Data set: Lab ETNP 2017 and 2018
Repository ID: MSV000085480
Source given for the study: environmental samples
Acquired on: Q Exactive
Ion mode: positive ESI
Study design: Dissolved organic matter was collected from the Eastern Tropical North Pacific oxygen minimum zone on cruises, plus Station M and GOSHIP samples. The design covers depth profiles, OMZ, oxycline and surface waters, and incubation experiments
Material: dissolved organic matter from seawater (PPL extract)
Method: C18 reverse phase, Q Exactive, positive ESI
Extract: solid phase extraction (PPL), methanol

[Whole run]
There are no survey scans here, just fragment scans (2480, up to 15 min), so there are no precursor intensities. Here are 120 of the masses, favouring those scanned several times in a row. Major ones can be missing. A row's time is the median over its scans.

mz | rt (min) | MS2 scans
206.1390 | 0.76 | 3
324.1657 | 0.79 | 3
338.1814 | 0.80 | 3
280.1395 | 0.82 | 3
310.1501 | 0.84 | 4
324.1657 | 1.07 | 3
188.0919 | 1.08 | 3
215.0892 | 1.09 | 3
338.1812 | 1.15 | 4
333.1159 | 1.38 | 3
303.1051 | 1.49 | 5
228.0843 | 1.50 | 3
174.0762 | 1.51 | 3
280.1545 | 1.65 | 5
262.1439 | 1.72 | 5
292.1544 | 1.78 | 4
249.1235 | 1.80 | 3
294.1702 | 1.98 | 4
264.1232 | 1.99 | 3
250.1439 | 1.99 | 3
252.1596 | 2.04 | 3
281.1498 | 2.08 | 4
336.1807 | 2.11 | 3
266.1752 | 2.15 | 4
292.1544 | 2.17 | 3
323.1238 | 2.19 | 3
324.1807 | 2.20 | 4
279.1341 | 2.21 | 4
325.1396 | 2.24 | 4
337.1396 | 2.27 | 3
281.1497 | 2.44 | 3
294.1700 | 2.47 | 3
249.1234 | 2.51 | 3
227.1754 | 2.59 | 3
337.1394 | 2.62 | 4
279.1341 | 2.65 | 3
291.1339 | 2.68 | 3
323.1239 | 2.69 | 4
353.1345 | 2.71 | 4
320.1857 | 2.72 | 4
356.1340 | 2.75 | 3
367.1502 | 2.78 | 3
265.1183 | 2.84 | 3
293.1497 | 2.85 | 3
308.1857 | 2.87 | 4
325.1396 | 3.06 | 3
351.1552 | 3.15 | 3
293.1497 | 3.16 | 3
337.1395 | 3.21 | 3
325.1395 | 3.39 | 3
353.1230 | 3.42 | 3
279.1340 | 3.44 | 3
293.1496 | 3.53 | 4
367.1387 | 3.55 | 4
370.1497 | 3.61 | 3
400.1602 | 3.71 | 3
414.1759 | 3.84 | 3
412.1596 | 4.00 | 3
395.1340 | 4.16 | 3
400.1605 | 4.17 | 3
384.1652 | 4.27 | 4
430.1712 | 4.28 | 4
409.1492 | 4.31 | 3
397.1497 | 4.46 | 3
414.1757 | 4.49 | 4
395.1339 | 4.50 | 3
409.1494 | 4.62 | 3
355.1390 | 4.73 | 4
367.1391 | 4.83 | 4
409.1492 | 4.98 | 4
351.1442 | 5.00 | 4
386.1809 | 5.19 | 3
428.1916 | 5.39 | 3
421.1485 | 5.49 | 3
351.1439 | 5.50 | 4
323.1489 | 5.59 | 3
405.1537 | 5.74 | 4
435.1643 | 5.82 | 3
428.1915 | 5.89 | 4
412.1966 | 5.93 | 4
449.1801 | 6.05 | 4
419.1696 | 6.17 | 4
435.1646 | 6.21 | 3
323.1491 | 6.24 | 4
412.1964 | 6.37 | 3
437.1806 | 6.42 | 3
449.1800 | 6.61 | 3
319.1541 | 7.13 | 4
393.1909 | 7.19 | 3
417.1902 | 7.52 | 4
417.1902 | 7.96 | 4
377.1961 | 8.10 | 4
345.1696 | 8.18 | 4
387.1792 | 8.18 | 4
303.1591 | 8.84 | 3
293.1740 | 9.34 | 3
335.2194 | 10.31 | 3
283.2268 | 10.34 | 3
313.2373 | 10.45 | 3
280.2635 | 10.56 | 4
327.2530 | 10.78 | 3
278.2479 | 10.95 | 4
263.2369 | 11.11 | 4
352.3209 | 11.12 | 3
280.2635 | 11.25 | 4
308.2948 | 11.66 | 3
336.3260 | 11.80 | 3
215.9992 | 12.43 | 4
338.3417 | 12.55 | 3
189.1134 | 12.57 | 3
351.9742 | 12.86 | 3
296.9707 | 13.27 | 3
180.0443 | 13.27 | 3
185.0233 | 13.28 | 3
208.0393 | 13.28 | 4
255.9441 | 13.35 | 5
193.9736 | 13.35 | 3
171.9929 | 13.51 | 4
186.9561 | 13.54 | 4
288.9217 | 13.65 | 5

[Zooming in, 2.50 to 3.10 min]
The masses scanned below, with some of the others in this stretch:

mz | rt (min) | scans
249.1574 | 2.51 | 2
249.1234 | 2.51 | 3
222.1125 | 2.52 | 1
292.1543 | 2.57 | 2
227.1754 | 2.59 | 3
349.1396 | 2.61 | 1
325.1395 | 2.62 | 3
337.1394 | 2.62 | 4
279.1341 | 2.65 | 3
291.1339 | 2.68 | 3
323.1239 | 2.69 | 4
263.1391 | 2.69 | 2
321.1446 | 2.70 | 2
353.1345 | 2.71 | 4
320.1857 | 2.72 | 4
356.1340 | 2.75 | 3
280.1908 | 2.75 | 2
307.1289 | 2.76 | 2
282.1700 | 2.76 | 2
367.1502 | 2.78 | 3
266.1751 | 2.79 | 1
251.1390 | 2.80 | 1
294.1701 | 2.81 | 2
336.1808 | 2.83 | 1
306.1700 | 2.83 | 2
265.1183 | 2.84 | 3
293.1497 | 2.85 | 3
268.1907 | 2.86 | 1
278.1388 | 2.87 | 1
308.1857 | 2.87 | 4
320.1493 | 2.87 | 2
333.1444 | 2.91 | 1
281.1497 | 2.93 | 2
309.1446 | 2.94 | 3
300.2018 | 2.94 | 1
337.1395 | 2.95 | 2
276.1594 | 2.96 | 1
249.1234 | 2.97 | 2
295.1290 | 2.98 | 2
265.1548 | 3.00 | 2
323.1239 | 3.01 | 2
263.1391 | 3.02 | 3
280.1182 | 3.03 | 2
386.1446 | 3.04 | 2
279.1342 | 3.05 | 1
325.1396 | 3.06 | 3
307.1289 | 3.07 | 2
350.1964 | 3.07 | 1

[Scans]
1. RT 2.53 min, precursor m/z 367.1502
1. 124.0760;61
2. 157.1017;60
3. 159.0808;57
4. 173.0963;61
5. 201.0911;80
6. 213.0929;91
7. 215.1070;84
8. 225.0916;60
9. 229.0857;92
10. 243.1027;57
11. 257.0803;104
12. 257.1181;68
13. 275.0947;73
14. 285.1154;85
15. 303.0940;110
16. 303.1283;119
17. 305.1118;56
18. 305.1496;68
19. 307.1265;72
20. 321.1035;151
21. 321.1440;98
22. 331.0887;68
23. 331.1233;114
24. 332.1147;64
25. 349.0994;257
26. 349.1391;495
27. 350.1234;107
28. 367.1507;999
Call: Composition C17H23N2O7+; not identified further. This scan alone may not settle the call.
Peak assignments:
  124.0760 = C7H10NO+
  157.1017 = C12H13+
  159.0808 = C11H11O+
  173.0963 = C12H13O+
  201.0911 = C13H13O2+
  215.1070 = C14H15O2+
  225.0916 = C15H13O2+
  229.0857 = C14H13O3+
  257.0803 = C15H13O4+
  257.1181 = C16H17O3+
  305.1496 = C16H21N2O4+
  321.1440 = C16H21N2O5+
  349.1391 = C17H21N2O6+
  350.1234 = C17H20NO7+
  367.1507 = C17H23N2O7+ precursor

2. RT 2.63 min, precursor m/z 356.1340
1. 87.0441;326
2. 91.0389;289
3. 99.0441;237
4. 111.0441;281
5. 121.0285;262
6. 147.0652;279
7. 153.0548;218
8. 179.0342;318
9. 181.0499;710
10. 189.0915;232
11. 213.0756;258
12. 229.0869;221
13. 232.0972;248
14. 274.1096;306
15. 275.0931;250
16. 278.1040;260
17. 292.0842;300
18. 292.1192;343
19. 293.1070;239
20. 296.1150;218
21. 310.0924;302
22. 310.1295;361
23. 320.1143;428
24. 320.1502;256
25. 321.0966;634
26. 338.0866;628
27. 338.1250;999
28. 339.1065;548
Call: Neutral losses: NH3 to 339.1065, H2O + NH3 to 321.0966, CH2O2 to 310.1295, CH2O2 + H2O to 292.1192. By mass alone: 153.0548 C8H9O3+, 147.0652 C6H11O4+, 111.0441 C6H7O2+, 99.0441 C5H7O2+, 91.0389 C3H7O3+, 87.0441 C4H7O2+.

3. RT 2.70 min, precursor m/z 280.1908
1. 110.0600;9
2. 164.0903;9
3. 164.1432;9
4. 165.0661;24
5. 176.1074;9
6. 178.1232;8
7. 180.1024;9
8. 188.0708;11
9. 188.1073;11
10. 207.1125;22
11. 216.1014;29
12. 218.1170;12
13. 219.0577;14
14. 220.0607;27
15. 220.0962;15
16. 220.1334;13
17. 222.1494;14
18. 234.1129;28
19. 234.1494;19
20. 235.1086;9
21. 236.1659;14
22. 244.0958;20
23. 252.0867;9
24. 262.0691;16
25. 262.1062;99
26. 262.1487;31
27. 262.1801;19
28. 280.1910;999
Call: Ion formula probably C16H26NO3+. This scan alone may not settle the call.

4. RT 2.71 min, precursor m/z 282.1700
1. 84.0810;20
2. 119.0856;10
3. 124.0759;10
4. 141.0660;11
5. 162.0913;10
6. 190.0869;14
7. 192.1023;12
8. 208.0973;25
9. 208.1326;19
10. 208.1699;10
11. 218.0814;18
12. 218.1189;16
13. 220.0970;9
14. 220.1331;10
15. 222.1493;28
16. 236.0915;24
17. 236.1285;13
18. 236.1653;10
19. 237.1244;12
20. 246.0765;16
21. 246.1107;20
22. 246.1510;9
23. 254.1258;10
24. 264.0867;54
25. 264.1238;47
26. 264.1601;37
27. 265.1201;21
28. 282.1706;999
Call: Ion C15H24NO4+, likely [M+H]+ of C15H23NO4; structure open.

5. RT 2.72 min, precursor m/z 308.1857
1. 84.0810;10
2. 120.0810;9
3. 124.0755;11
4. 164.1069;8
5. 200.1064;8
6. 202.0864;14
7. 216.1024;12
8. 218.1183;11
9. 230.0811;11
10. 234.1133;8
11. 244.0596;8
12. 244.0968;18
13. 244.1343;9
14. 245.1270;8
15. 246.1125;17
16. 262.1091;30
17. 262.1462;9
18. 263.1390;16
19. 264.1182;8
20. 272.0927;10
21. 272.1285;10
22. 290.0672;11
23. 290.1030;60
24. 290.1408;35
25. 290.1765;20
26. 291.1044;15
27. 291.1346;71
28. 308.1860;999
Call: Ion formula probably C17H26NO4+. This scan alone may not settle the call.

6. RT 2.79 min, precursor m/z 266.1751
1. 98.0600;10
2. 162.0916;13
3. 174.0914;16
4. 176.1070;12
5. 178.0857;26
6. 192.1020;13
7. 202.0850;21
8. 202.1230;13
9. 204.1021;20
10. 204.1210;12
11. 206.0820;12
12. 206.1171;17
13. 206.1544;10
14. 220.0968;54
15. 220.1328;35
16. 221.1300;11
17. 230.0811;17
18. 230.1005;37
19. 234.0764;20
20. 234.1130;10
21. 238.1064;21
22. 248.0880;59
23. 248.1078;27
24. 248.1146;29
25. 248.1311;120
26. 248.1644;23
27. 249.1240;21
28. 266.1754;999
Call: Ion formula probably C15H24NO3+.

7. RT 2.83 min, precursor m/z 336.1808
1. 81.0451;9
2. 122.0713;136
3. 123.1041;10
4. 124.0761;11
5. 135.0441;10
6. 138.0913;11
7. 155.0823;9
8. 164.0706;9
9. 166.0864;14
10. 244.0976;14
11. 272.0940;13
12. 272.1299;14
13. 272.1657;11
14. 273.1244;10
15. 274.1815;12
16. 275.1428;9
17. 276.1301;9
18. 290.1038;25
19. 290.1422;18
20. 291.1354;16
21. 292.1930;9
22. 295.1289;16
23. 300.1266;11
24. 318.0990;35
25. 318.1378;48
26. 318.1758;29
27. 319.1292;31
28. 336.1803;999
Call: Ion formula probably C18H26NO5+. This scan alone may not settle the call.

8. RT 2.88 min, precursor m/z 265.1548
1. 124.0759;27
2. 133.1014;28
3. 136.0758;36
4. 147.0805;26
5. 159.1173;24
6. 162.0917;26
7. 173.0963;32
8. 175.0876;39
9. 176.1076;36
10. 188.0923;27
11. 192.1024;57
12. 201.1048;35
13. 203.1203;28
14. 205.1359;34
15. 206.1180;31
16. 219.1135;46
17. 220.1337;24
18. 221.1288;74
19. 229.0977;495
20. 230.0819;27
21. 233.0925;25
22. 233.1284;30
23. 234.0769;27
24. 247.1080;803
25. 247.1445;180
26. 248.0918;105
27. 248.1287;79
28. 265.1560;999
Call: Composition C14H21N2O3+; not identified further. This scan alone may not settle the call.

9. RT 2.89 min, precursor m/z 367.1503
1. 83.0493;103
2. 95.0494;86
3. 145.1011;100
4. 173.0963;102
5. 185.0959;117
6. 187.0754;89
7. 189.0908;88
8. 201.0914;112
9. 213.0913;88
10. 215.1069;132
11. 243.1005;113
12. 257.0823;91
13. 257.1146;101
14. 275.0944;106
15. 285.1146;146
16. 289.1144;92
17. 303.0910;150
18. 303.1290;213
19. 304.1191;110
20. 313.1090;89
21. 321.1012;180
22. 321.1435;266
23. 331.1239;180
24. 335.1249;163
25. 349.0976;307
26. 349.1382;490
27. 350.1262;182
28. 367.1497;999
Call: Ion formula probably C17H23N2O7+. This scan alone may not settle the call.

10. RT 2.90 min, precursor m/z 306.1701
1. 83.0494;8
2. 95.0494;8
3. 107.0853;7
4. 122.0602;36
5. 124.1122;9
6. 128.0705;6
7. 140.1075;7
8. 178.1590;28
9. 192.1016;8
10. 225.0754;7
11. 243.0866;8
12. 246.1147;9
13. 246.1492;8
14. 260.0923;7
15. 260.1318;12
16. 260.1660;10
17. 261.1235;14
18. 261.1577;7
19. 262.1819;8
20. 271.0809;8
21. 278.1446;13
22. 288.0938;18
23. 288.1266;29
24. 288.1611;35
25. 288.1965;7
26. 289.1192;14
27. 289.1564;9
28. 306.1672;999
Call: Neutral losses: C2H4O2 to 246.1492. By mass alone: 140.1075 C8H14NO+, 128.0705 C6H10NO2+, 124.1122 C8H14N+, 122.0602 C7H8NO+, 107.0853 C8H11+, 95.0494 C6H7O+, 83.0494 C5H7O+.

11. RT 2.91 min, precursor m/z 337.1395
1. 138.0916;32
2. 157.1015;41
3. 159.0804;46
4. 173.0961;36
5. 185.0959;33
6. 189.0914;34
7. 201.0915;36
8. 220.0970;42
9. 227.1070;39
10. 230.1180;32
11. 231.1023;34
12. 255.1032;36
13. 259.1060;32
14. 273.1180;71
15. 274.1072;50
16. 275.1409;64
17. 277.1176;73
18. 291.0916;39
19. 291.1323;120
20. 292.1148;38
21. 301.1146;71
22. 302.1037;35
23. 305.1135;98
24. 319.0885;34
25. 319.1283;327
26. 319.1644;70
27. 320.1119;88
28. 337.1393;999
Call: Ion formula probably C16H21N2O6+.
Peak assignments:
  138.0916 = C8H12NO+
  157.1015 = C12H13+
  159.0804 = C11H11O+
  173.0961 = C12H13O+
  185.0959 = C13H13O+
  189.0914 = C12H13O2+
  201.0915 = C13H13O2+
  220.0970 = C12H14NO3+
  227.1070 = C15H15O2+
  230.1180 = C14H16NO2+
  231.1023 = C14H15O3+
  274.1072 = C15H16NO4+
  277.1176 = C14H17N2O4+
  305.1135 = C15H17N2O5+
  319.1283 = C16H19N2O5+
  337.1393 = C16H21N2O6+ precursor

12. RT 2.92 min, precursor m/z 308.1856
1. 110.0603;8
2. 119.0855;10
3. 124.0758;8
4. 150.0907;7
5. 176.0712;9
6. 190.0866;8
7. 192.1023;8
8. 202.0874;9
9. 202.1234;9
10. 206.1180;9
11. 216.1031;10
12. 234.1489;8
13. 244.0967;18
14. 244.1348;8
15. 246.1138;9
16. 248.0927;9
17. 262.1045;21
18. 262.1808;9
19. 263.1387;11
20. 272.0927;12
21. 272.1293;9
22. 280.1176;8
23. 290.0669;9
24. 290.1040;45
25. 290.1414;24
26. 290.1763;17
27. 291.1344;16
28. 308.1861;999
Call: Ion formula probably C17H26NO4+. This scan alone may not settle the call.

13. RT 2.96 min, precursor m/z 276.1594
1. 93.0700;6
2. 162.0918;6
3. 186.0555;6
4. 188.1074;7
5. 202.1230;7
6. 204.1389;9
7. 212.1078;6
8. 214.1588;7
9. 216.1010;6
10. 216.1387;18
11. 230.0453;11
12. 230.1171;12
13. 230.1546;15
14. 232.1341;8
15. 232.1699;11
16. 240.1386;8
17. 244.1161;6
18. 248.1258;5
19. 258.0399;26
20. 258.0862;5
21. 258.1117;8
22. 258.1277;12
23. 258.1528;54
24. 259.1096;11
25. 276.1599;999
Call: Ion formula probably C16H22NO3+.

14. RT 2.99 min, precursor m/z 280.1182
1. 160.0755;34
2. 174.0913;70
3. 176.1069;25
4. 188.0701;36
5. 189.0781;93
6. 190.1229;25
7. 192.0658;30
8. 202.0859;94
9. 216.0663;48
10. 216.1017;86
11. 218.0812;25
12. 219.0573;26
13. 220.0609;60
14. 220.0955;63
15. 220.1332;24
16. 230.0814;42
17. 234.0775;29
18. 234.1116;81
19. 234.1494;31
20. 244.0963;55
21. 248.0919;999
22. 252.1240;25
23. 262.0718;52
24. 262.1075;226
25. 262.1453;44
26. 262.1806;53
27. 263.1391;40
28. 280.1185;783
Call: Composition C14H18NO5+; not identified further. This scan alone may not settle the call.
Peak assignments:
  174.0913 = C11H12NO+
  202.0859 = C12H12NO2+
  216.0663 = C12H10NO3+
  216.1017 = C13H14NO2+
  220.0609 = C11H10NO4+
  230.0814 = C13H12NO3+
  244.0963 = C14H14NO3+
  248.0919 = C13H14NO4+
  262.1075 = C14H16NO4+
  280.1185 = C14H18NO5+ precursor

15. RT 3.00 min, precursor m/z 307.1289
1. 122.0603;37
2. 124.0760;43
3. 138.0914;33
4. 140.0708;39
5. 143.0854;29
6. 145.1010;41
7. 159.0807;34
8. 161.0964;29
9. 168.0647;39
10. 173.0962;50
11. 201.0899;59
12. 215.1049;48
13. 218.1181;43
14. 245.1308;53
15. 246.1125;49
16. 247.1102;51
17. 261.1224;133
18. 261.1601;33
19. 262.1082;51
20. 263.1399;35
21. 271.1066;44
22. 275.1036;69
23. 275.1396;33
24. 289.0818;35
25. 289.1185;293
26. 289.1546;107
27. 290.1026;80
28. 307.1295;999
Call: Ion formula probably C15H19N2O5+.
Peak assignments:
  122.0603 = C7H8NO+
  124.0760 = C7H10NO+
  138.0914 = C8H12NO+
  140.0708 = C7H10NO2+
  143.0854 = C11H11+
  145.1010 = C11H13+
  159.0807 = C11H11O+
  161.0964 = C11H13O+
  168.0647 = C8H10NO3+
  173.0962 = C12H13O+
  218.1181 = C13H16NO2+
  246.1125 = C14H16NO3+
  262.1082 = C14H16NO4+
  263.1399 = C14H19N2O3+
  275.1036 = C14H15N2O4+
  289.1185 = C15H17N2O4+
  290.1026 = C15H16NO5+
  307.1295 = C15H19N2O5+ precursor

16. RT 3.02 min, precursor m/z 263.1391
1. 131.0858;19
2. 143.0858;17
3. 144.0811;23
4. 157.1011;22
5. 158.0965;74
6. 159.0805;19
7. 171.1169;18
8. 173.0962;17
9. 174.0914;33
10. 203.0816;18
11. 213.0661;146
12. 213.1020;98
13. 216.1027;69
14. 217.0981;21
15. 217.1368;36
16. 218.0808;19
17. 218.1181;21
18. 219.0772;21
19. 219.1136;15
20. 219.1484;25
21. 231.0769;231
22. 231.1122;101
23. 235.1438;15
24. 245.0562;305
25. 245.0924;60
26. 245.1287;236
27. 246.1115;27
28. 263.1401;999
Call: Ion formula probably C14H19N2O3+.

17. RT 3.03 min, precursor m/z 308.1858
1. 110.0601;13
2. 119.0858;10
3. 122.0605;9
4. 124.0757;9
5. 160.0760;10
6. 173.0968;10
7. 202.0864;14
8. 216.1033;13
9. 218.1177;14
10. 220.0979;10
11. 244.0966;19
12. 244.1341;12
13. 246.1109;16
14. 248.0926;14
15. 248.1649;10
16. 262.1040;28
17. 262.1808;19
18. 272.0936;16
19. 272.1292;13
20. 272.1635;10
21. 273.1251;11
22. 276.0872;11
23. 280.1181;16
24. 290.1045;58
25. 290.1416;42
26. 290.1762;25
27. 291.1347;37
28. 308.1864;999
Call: Composition C17H26NO4+; not identified further. This scan alone may not settle the call.

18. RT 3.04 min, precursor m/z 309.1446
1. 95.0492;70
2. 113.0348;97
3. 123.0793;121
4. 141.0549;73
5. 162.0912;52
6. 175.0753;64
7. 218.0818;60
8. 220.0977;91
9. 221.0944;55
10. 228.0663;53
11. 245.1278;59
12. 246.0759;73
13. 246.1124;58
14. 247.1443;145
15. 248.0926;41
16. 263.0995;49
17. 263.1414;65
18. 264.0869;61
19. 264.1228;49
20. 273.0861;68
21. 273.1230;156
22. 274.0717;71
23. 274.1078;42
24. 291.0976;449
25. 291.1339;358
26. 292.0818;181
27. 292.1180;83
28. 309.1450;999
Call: Composition C15H21N2O5+; not identified further.
Peak assignments:
  95.0492 = C6H7O+
  113.0348 = C4H5N2O2+
  141.0549 = C7H9O3+
  162.0912 = C10H12NO+
  175.0753 = C11H11O2+
  218.0818 = C12H12NO3+
  220.0977 = C12H14NO3+
  228.0663 = C13H10NO3+
  245.1278 = C14H17N2O2+
  246.0759 = C13H12NO4+
  246.1124 = C14H16NO3+
  247.1443 = C14H19N2O2+
  248.0926 = C13H14NO4+
  264.0869 = C13H14NO5+
  264.1228 = C14H18NO4+
  273.1230 = C15H17N2O3+
  274.1078 = C15H16NO4+
  291.1339 = C15H19N2O4+
  292.1180 = C15H18NO5+
  309.1450 = C15H21N2O5+ precursor

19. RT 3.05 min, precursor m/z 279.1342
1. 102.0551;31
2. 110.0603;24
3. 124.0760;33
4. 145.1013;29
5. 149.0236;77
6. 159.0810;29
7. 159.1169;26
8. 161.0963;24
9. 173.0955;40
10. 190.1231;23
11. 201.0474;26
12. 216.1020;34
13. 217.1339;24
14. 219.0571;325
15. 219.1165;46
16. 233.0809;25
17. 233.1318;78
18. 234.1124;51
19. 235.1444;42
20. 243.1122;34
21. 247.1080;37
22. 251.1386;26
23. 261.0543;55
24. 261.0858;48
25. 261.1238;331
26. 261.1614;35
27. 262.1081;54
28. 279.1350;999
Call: Ion formula probably C14H19N2O4+. This scan alone may not settle the call.
Peak assignments:
  102.0551 = C4H8NO2+
  110.0603 = C6H8NO+
  124.0760 = C7H10NO+
  145.1013 = C11H13+
  149.0236 = C8H5O3+
  159.0810 = C11H11O+
  159.1169 = C12H15+
  161.0963 = C11H13O+
  173.0955 = C12H13O+
  190.1231 = C12H16NO+
  216.1020 = C13H14NO2+
  217.1339 = C13H17N2O+
  233.0809 = C13H13O4+
  234.1124 = C13H16NO3+
  235.1444 = C13H19N2O2+
  243.1122 = C14H15N2O2+
  247.1080 = C13H15N2O3+
  251.1386 = C13H19N2O3+
  261.1238 = C14H17N2O3+
  262.1081 = C14H16NO4+
  279.1350 = C14H19N2O4+ precursor

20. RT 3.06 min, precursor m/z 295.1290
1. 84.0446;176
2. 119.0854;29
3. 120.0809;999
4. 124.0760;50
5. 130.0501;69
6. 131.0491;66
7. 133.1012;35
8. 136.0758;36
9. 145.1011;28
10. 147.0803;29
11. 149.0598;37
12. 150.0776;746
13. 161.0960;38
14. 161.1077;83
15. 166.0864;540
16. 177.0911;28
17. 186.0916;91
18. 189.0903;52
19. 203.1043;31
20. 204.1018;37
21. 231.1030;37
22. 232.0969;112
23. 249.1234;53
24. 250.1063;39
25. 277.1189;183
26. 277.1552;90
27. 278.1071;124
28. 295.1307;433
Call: Likely Glutamylphenylalanine, NC(CCC(=O)NC(Cc1ccccc1)C(=O)O)C(=O)O (C14H18N2O5, [M+H]+). Likely class: Carboxylic acids and derivatives.
Peak assignments:
  84.0446 = C4H6NO+
  120.0809 = C8H10N+ phenylalanine immonium
  124.0760 = C7H10NO+
  130.0501 = C5H8NO3+ (*C(=O)CCC(N)C(=O)O)
  131.0491 = C9H7O+
  161.1077 = C10H13N2+
  166.0864 = C9H12NO2+ (*NC(Cc1ccccc1)C(=O)O)
  186.0916 = C12H12NO+
  189.0903 = C12H13O2+
  232.0969 = C13H14NO3+
  249.1234 = C13H17N2O3+
  277.1189 = C14H17N2O4+
  295.1307 = C14H19N2O5+ precursor
Possible structures for C14H18N2O5 [M+H]+ (probability):
  0.77 Glutamylphenylalanine, NC(CCC(=O)NC(Cc1ccccc1)C(=O)O)C(=O)O
  0.23 other

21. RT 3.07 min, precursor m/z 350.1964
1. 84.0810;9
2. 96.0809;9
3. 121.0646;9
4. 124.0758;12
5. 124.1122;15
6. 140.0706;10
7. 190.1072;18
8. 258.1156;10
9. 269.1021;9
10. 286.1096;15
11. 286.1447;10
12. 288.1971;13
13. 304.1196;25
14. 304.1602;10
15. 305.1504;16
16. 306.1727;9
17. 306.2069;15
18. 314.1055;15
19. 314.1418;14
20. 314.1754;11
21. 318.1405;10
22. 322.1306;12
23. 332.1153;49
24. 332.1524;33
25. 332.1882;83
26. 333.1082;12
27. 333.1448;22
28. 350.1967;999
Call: Ion formula probably C19H28NO5+. This scan alone may not settle the call.

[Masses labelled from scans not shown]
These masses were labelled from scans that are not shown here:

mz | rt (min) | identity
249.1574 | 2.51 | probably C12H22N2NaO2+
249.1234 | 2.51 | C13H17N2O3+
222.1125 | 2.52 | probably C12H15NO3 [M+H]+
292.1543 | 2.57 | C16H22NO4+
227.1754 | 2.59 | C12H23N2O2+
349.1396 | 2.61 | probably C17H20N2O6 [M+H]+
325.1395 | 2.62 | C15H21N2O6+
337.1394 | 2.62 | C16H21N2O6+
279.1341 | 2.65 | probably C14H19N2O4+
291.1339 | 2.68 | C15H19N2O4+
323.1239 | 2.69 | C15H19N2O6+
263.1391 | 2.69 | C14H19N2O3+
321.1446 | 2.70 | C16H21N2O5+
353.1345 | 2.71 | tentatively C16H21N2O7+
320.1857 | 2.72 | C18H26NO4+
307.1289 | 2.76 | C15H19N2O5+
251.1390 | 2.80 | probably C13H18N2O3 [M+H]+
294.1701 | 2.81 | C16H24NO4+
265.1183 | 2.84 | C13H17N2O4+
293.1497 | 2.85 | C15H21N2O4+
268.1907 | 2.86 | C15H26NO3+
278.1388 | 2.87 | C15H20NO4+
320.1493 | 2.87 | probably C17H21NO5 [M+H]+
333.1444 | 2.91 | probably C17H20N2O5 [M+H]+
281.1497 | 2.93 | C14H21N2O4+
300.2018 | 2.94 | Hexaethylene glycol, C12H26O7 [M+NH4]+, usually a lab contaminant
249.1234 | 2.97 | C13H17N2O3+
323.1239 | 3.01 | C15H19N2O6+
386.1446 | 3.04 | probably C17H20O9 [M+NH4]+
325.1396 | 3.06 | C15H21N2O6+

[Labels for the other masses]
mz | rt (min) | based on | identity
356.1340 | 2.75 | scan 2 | unknown
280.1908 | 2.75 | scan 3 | tentatively C16H26NO3+
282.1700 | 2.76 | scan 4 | probably C15H23NO4 [M+H]+
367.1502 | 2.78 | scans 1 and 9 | probably C17H23N2O7+
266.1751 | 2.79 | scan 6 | tentatively C15H24NO3+
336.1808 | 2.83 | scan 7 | tentatively C18H26NO5+
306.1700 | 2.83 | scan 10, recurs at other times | unknown (perhaps background, or a peak's tail)
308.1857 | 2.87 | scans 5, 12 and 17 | tentatively C17H26NO4+
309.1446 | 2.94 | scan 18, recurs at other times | C15H21N2O5+ (perhaps background, or a peak's tail)
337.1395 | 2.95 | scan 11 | tentatively C16H21N2O6+
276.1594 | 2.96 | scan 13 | tentatively C16H22NO3+
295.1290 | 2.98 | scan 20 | likely Glutamylphenylalanine, C14H18N2O5 [M+H]+
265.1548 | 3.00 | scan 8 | probably C14H21N2O3+
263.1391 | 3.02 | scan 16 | tentatively C14H19N2O3+
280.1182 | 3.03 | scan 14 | probably C14H18NO5+
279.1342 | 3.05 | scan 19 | tentatively C14H19N2O4+
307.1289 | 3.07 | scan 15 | tentatively C15H19N2O5+
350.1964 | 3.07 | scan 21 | tentatively C19H28NO5+